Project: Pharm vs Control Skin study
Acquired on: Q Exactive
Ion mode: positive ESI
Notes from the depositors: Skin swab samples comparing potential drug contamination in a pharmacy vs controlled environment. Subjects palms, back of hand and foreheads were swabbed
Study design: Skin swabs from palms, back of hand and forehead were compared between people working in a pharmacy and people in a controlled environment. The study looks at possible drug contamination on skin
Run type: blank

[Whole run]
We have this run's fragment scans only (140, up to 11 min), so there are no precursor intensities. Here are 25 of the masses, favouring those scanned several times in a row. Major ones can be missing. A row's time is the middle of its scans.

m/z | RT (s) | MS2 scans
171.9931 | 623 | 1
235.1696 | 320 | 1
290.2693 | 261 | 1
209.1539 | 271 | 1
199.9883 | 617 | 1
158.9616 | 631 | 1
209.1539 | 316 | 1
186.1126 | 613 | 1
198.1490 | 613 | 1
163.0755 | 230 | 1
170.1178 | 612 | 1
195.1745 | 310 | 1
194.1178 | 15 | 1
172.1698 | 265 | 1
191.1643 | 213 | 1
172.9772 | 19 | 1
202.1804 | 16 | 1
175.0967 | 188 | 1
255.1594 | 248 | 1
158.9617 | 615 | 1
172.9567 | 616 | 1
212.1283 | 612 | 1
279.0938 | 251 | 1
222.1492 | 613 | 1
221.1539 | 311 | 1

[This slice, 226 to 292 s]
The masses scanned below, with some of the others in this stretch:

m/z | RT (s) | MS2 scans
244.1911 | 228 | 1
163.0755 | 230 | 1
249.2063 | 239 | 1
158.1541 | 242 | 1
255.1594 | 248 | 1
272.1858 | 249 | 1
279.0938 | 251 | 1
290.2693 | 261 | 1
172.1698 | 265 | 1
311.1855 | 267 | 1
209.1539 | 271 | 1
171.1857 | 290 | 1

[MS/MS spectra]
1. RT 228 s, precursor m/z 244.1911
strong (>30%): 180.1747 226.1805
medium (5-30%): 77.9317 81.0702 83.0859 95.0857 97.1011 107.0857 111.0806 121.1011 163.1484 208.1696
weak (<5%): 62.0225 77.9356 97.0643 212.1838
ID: C13H26NO3+; most likely C13H25NO3 as [M+H]+. No structure assigned. Class: Fatty Acyls.
Annotated peaks: m/z 81.0702 C6H9+; m/z 83.0859 C6H11+; m/z 95.0857 C7H11+; m/z 97.0643 C6H9O+; m/z 97.1011 C7H13+; m/z 107.0857 C8H11+; m/z 111.0806 C7H11O+; m/z 121.1011 C9H13+; m/z 163.1484 C12H19+; m/z 180.1747 C12H22N+; m/z 208.1696 C13H22NO+; m/z 226.1805 C13H24NO2+
Ranked candidates for C13H25NO3 [M+H]+: 13-amino-13-oxotridecanoic acid, NC(=O)CCCCCCCCCCCC(=O)O (in silico), p=21%; something else, p=79%

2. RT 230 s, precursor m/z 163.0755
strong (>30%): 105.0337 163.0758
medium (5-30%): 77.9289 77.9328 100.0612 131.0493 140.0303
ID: C10H11O2+; most likely C10H10O2 as [M+H]+. No structure assigned.
Annotated peaks: m/z 105.0337 C7H5O+; m/z 131.0493 C9H7O+; m/z 163.0758 precursor
Ranked candidates for C10H10O2 [M+H]+: [6-(2-methoxyethenyl)cyclohexa-2,4-dien-1-ylidene]methanone, COC=CC1C=CC=CC1=C=O, p=22%; 1-(7-methoxycyclohepta-1,3,4,6-tetraen-1-yl)ethanone, COC1=CC=C=CC=C1C(C)=O, p=15%; Allyl benzoate, C=CCOC(=O)c1ccccc1, p=12%; something else, p=51%

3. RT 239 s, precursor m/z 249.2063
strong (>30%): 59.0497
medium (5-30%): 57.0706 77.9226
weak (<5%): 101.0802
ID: C13H29O4+; most likely C13H28O4 as [M+H]+. No structure assigned.
Annotated peaks: m/z 57.0706 C4H9+; m/z 59.0497 C3H7O+

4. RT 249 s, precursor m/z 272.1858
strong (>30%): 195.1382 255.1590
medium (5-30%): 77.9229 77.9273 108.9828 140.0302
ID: Composition C14H26NO4+; not identified further.
Annotated peaks: m/z 195.1382 C12H19O2+; m/z 255.1590 C14H23O4+

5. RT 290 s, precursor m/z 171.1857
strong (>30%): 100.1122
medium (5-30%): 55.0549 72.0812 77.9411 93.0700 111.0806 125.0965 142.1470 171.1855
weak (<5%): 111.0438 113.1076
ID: Composition C10H23N2+; not identified further.
Annotated peaks: m/z 55.0549 C4H7+; m/z 72.0812 C4H10N+; m/z 93.0700 C7H9+; m/z 100.1122 C6H14N+; m/z 113.1076 C6H13N2+; m/z 171.1855 precursor

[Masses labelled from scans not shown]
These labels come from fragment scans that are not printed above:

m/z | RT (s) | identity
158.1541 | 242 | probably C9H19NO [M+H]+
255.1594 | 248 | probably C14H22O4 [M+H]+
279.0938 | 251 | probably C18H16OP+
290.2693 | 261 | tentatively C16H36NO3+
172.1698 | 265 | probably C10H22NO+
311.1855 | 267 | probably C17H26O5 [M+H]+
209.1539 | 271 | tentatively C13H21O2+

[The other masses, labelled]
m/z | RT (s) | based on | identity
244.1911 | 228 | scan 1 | probably C13H25NO3 [M+H]+
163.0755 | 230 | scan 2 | probably C10H10O2 [M+H]+
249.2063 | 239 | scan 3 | probably C13H28O4 [M+H]+
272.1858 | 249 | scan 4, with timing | probably [M+NH4]+ of the molecule that gives 255.1594 (C14H22O4)
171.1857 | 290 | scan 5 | C10H23N2+

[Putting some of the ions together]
- At 248 s, 2 masses probably come from one molecule, C14H22O4: 255.1594 [M+H]+ and 272.1858 [M+NH4]+.